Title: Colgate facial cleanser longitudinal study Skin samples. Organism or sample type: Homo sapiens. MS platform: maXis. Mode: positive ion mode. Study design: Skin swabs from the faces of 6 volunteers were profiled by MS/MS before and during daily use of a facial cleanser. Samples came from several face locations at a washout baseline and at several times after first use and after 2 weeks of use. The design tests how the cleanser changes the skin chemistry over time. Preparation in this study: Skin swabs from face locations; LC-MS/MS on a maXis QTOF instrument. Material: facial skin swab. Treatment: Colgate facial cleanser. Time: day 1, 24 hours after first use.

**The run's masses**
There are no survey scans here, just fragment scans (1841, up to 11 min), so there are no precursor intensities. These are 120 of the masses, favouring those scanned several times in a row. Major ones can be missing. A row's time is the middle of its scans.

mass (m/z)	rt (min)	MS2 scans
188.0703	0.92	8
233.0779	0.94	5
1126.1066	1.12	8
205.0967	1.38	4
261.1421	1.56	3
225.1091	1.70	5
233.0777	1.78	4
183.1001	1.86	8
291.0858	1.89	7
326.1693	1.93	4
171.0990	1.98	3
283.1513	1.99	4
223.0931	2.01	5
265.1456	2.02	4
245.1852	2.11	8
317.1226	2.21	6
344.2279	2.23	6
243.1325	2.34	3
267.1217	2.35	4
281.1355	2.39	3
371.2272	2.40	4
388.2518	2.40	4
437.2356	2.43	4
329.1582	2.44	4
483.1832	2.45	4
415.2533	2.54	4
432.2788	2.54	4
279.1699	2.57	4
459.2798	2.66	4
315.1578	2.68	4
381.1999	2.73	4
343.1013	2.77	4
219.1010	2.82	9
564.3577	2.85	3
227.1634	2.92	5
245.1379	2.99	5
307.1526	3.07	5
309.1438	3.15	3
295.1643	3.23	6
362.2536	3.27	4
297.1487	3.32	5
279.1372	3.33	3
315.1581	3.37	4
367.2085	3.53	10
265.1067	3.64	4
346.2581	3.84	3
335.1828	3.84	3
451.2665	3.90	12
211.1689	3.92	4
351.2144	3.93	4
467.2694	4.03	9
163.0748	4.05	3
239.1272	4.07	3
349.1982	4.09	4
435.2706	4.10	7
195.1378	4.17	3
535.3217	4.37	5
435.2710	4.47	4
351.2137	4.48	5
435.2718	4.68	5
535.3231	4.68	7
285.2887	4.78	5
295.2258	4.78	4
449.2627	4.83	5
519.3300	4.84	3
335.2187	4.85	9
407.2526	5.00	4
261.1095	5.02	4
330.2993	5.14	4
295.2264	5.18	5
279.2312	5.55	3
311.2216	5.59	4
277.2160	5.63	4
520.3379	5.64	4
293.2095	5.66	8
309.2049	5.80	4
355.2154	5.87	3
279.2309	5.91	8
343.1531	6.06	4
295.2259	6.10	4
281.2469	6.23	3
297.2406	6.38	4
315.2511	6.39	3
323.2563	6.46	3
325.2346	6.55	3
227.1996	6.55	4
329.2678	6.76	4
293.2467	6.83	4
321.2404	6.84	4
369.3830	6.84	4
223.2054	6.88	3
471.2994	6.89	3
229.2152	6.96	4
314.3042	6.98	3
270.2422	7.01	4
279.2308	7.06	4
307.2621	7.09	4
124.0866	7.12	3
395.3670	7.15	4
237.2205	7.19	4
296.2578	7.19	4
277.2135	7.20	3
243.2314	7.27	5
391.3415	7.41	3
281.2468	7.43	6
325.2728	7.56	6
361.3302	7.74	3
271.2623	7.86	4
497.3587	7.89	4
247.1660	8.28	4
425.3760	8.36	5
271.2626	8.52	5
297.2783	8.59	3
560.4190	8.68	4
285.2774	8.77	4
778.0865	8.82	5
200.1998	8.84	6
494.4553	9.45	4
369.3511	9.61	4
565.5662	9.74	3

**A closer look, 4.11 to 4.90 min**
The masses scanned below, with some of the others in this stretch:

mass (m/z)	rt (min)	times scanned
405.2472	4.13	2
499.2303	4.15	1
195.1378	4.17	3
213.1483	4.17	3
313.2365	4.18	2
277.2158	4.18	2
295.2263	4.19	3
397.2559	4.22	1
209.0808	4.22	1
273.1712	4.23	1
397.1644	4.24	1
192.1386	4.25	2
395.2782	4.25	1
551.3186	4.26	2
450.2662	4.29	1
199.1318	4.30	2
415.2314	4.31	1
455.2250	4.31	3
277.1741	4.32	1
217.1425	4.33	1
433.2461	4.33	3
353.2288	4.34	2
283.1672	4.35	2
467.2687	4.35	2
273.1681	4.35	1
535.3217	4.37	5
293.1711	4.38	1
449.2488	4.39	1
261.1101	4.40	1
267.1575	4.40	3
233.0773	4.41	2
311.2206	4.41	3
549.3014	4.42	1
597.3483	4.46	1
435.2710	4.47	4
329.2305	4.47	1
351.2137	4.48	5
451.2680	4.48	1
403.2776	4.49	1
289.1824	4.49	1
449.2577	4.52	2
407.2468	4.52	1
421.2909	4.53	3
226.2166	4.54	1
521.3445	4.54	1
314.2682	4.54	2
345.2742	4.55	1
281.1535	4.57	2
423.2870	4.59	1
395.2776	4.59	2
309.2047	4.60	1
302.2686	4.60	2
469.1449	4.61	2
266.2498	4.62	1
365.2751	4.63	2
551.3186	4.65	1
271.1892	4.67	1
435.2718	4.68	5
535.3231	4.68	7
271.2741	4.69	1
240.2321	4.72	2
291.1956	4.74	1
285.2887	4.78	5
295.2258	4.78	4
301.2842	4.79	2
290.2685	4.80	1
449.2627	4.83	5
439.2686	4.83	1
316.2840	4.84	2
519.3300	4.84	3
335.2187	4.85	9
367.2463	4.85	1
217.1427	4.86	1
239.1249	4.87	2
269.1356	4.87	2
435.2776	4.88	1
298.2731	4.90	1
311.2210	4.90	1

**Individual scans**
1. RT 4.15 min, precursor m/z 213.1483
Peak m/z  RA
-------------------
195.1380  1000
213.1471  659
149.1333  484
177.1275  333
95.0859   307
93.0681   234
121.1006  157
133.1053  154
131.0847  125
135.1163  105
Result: Mass differences fit H2O to 195.1380, 2 H2O to 177.1275, CH2O2 + H2O to 149.1333. Likely formula C12H20O3 ([M+H]+, ion C12H21O3+).

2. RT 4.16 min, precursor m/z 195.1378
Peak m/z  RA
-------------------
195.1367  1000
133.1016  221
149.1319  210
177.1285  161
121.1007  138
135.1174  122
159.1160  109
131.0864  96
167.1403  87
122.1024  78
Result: Appears at about the same time as scan 1, and the two masses fit one molecule, C12H20O3, as [M+H]+ there and [M+H-H2O]+ here. The ion is then C12H19O2+.

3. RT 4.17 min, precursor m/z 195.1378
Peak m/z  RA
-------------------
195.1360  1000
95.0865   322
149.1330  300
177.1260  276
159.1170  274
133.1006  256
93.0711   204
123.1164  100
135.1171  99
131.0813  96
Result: Elutes with scan 1, and the two masses fit one molecule, C12H20O3, as [M+H]+ there and [M+H-H2O]+ here. The ion is then C12H19O2+.

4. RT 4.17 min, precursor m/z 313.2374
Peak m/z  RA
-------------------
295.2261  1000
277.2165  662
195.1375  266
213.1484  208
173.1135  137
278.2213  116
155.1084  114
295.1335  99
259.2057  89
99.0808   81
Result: Ion formula C18H33O4+; adduct and structure open.

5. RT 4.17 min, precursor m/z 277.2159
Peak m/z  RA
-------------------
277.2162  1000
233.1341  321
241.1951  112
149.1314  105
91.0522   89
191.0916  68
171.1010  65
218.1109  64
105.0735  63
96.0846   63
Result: Mass differences fit 2 H2O to 241.1951. Tentative composition C18H29O2+.

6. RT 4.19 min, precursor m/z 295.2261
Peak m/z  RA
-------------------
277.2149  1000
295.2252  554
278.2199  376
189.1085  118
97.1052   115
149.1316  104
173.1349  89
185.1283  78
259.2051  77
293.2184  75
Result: Mass differences fit H2O to 277.2149. Ion formula C18H31O3+; adduct and structure open.

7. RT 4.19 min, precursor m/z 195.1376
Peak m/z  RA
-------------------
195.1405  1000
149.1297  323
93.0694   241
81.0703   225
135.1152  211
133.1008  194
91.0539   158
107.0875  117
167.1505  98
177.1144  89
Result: Appears at about the same time as scan 1, and together they fit one molecule, C12H20O3, as [M+H]+ there and [M+H-H2O]+ here. Without that clue: Small ions: 133.1008 C10H13+, 93.0694 C7H9+, 91.0539 C7H7+, 81.0703 C6H9+. Often a marker: 91.0539 (benzyl or tropylium); isomers are possible. Formula: undetermined. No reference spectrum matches.

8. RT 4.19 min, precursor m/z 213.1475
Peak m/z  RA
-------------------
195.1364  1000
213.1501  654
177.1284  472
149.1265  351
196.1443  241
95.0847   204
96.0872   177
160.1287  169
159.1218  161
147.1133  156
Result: Mass differences fit H2O to 195.1364. Formula: undetermined. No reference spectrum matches.

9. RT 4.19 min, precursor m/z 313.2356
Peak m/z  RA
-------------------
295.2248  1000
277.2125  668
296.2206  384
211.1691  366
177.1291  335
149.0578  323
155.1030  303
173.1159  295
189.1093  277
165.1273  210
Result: Mass differences fit H2O to 295.2248, 2 H2O to 277.2125. Tentative composition C18H33O4+.

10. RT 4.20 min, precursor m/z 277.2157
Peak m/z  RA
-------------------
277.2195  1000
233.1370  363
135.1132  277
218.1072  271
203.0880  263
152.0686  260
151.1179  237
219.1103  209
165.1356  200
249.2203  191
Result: Mass differences fit CO to 249.2203. Formula: undetermined. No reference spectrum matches.

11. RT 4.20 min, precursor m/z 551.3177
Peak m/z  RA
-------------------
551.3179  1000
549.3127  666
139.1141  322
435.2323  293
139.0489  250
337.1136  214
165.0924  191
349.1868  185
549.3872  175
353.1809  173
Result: Formula: undetermined. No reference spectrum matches.

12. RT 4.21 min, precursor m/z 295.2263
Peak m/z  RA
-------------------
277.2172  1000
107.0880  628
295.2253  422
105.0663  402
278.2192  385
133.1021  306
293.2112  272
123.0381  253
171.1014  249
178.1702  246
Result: Ion formula C18H31O3+; adduct and structure open.

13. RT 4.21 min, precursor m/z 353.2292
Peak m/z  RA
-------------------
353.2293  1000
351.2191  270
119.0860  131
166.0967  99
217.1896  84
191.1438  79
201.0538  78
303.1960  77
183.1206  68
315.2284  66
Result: Tentative composition C20H33O5+. This scan alone may not settle the call.

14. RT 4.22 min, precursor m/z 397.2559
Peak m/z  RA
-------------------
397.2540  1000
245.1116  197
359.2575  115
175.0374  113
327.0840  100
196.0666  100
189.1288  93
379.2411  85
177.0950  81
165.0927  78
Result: Tentative composition C20H38NaO6+. Another ion of the same compound would help confirm this.

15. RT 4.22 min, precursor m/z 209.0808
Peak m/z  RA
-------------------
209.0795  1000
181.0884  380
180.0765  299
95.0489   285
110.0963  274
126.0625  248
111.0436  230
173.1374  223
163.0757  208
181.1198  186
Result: Mass differences fit CH2O2 to 163.0757. Likely formula C11H12O4 ([M+H]+, ion C11H13O4+).

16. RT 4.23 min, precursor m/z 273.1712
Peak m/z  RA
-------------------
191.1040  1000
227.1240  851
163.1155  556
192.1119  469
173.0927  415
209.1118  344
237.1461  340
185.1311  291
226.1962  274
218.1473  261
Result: Tentative composition C14H25O5+. This scan alone may not settle the call. Some main peaks are unassigned, so the spectrum may be mixed.

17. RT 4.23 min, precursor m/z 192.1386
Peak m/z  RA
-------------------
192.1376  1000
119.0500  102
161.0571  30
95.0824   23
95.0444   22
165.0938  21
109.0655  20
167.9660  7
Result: Tentative composition C12H18NO+.

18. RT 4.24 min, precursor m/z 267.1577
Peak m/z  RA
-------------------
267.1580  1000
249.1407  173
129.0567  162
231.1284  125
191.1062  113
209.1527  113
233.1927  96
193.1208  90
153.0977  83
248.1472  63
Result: Tentative composition C15H23O4+. This scan alone may not settle the call.

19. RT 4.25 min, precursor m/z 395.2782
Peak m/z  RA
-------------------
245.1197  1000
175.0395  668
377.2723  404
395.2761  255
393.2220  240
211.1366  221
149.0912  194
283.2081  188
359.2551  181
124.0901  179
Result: Mass differences fit 2 H2O to 359.2551. Tentative composition C23H39O5+. Some main peaks are unassigned, so the spectrum may be mixed.

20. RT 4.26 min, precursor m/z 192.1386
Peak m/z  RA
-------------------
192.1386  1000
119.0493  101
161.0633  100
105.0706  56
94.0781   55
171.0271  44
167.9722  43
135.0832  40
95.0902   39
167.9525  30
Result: Tentative composition C12H18NO+.

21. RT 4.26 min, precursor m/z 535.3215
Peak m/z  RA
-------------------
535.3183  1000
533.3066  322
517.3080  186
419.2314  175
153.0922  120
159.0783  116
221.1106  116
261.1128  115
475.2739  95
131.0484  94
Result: Mass differences fit H2O to 517.3080. Formula: undetermined. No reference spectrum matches.

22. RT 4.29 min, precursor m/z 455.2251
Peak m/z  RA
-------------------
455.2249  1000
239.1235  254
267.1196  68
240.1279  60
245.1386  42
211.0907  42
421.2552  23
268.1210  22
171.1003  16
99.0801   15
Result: Tentative composition C21H36NaO9+.

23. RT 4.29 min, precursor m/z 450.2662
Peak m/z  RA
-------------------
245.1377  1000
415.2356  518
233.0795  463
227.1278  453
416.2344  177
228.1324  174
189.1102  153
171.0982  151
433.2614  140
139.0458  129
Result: Tentative composition C21H40NO9+.

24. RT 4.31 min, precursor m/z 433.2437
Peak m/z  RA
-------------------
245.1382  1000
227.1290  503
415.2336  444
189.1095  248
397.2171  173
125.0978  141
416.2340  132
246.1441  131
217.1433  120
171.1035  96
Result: Mass differences fit H2O to 415.2336. Tentative composition C21H37O9+.

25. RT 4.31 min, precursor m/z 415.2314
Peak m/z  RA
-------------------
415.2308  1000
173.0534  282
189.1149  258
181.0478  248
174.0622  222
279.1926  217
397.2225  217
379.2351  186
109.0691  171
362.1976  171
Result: Mass differences fit H2O to 397.2225. Ion formula C21H35O8+; adduct and structure open. Another ion of the same compound would help confirm this. Some main peaks are unassigned, so the spectrum may be mixed.

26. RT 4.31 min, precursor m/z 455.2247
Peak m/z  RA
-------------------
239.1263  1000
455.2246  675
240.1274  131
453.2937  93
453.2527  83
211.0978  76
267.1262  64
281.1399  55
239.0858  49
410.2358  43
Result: Tentative composition C21H36NaO9+.

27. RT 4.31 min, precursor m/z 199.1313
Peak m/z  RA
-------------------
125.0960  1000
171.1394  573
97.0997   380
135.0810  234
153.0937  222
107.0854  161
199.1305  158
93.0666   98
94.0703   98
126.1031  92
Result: Ion formula C11H19O3+; adduct and structure open.

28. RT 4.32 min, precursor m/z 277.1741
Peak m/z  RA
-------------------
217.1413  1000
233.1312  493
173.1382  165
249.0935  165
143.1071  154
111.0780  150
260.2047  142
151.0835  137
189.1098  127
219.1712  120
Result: Small ions: 173.1382 C7H17N4O+, 143.1071 C8H15O2+. Formula: undetermined. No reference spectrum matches.

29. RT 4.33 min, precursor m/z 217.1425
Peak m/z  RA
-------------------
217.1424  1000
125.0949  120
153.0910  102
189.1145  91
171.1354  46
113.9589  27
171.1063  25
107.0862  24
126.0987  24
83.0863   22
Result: Ion formula C11H21O4+; adduct and structure open. This scan alone may not settle the call.

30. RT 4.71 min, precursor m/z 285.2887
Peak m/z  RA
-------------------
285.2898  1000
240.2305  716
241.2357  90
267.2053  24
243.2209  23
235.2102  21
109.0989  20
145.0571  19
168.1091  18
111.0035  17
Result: Mass differences fit C2H7N to 240.2305. Likely formula C17H36N2O ([M+H]+, ion C17H37N2O+). This scan alone may not settle the call.
Candidates for C17H36N2O [M+H]+, with the chance of each: N-[3-(Dimethylamino)propyl]dodecanamide, CCCCCCCCCCCC(=O)NCCCN(C)C: 9%; N-[2-(dimethylamino)ethyl]tridecanamide, CCCCCCCCCCCCC(=O)NCCN(C)C: 4%; N-[3-(ethylamino)propyl]dodecanamide, CCCCCCCCCCCC(=O)NCCCNCC: 3%; not listed: 84%

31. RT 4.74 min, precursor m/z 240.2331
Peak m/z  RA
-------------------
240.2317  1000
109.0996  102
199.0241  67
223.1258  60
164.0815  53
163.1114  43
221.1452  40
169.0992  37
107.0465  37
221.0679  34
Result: Tentative composition C15H30NO+. This scan alone may not settle the call.

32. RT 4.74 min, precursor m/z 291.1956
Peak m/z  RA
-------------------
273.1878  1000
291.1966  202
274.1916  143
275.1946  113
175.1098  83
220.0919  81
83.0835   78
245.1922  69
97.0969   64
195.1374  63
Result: Tentative composition C18H27O3+.

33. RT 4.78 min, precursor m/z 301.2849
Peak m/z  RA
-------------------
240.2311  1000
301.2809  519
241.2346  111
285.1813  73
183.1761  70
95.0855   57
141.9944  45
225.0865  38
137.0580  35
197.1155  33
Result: Small ions: 95.0855 C7H11+. Formula candidates: C17H37N2O2+, score 0.27. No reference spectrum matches.

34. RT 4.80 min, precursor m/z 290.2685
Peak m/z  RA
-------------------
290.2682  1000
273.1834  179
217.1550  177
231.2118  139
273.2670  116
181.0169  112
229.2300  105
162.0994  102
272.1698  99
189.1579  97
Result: Tentative composition C16H36NO3+. This scan alone may not settle the call.

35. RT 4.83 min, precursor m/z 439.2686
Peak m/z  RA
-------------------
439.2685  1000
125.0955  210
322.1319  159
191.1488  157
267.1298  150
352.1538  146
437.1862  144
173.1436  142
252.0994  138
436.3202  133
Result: Formula: undetermined. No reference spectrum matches.

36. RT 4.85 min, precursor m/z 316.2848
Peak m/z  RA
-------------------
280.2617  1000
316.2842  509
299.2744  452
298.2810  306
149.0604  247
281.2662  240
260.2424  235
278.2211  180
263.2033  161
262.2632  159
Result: Mass differences fit 2 H2O to 280.2617. Tentative composition C18H38NO3+. Some main peaks are unassigned, so the spectrum may be mixed.

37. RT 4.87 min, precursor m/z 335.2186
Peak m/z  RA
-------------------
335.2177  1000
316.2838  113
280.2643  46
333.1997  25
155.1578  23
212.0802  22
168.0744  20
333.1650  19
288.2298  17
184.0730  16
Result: Tentative composition C18H32NaO4+. This scan alone may not settle the call.

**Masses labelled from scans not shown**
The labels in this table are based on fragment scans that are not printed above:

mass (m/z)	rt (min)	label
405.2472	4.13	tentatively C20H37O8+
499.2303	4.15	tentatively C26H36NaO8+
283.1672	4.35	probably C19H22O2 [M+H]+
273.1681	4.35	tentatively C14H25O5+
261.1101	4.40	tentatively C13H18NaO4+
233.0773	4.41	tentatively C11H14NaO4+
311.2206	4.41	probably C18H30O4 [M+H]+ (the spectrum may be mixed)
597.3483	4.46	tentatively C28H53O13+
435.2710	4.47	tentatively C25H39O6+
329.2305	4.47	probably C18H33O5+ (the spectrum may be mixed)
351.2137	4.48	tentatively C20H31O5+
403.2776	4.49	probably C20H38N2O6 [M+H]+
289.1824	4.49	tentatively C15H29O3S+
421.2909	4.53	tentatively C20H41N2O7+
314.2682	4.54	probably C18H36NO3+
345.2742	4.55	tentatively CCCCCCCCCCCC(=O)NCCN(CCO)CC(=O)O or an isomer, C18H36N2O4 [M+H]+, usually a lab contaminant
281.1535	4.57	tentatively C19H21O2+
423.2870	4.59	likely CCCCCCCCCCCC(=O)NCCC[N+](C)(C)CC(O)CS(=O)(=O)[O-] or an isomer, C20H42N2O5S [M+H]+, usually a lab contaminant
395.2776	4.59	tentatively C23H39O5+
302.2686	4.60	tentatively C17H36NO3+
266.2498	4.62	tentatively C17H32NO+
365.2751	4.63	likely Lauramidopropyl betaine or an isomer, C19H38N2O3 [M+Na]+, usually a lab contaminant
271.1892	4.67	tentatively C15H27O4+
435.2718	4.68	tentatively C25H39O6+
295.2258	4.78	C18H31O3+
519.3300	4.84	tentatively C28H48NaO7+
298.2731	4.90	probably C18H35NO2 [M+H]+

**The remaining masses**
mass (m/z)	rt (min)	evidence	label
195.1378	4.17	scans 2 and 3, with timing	probably [M+H-H2O]+ of the molecule that gives 213.1483 (C12H20O3)
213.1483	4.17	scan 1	probably C12H20O3 [M+H]+
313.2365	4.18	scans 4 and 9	C18H33O4+
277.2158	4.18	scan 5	tentatively C18H29O2+
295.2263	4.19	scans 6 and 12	C18H31O3+
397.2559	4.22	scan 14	tentatively C20H38NaO6+
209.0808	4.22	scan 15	probably C11H12O4 [M+H]+
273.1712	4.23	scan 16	tentatively C14H25O5+ (the spectrum may be mixed)
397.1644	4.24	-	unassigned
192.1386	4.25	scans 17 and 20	tentatively C12H18NO+
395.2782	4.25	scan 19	tentatively C23H39O5+ (the spectrum may be mixed)
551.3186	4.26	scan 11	unassigned
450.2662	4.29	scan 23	tentatively C21H40NO9+
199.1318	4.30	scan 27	C11H19O3+
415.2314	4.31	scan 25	probably C21H35O8+ (the spectrum may be mixed)
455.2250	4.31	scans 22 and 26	tentatively C21H36NaO9+
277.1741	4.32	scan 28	unassigned
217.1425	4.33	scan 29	probably C11H21O4+
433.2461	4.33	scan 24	tentatively C21H37O9+
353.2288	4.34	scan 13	tentatively C20H33O5+
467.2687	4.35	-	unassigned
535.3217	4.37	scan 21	unassigned
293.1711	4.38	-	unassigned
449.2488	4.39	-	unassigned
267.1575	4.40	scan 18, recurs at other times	tentatively C15H23O4+ (perhaps background, or a peak's tail)
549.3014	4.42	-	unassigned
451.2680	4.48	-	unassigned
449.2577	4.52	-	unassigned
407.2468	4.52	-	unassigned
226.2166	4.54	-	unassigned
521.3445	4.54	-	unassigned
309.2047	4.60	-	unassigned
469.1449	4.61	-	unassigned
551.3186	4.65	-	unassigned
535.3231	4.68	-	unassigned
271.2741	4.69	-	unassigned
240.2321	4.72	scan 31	tentatively C15H30NO+
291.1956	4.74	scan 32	tentatively C18H27O3+
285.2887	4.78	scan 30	probably C17H36N2O [M+H]+
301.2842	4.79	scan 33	unassigned
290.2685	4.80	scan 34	tentatively C16H36NO3+
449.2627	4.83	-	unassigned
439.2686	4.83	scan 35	unassigned
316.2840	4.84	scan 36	tentatively C18H38NO3+ (the spectrum may be mixed)
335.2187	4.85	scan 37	tentatively C18H32NaO4+
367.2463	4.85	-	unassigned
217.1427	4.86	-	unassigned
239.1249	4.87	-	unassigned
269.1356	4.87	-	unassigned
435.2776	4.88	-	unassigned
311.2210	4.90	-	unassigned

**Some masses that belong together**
- At 4.17 min, 2 masses probably come from one molecule, C12H20O3: 213.1483 [M+H]+ and 195.1378 [M+H-H2O]+.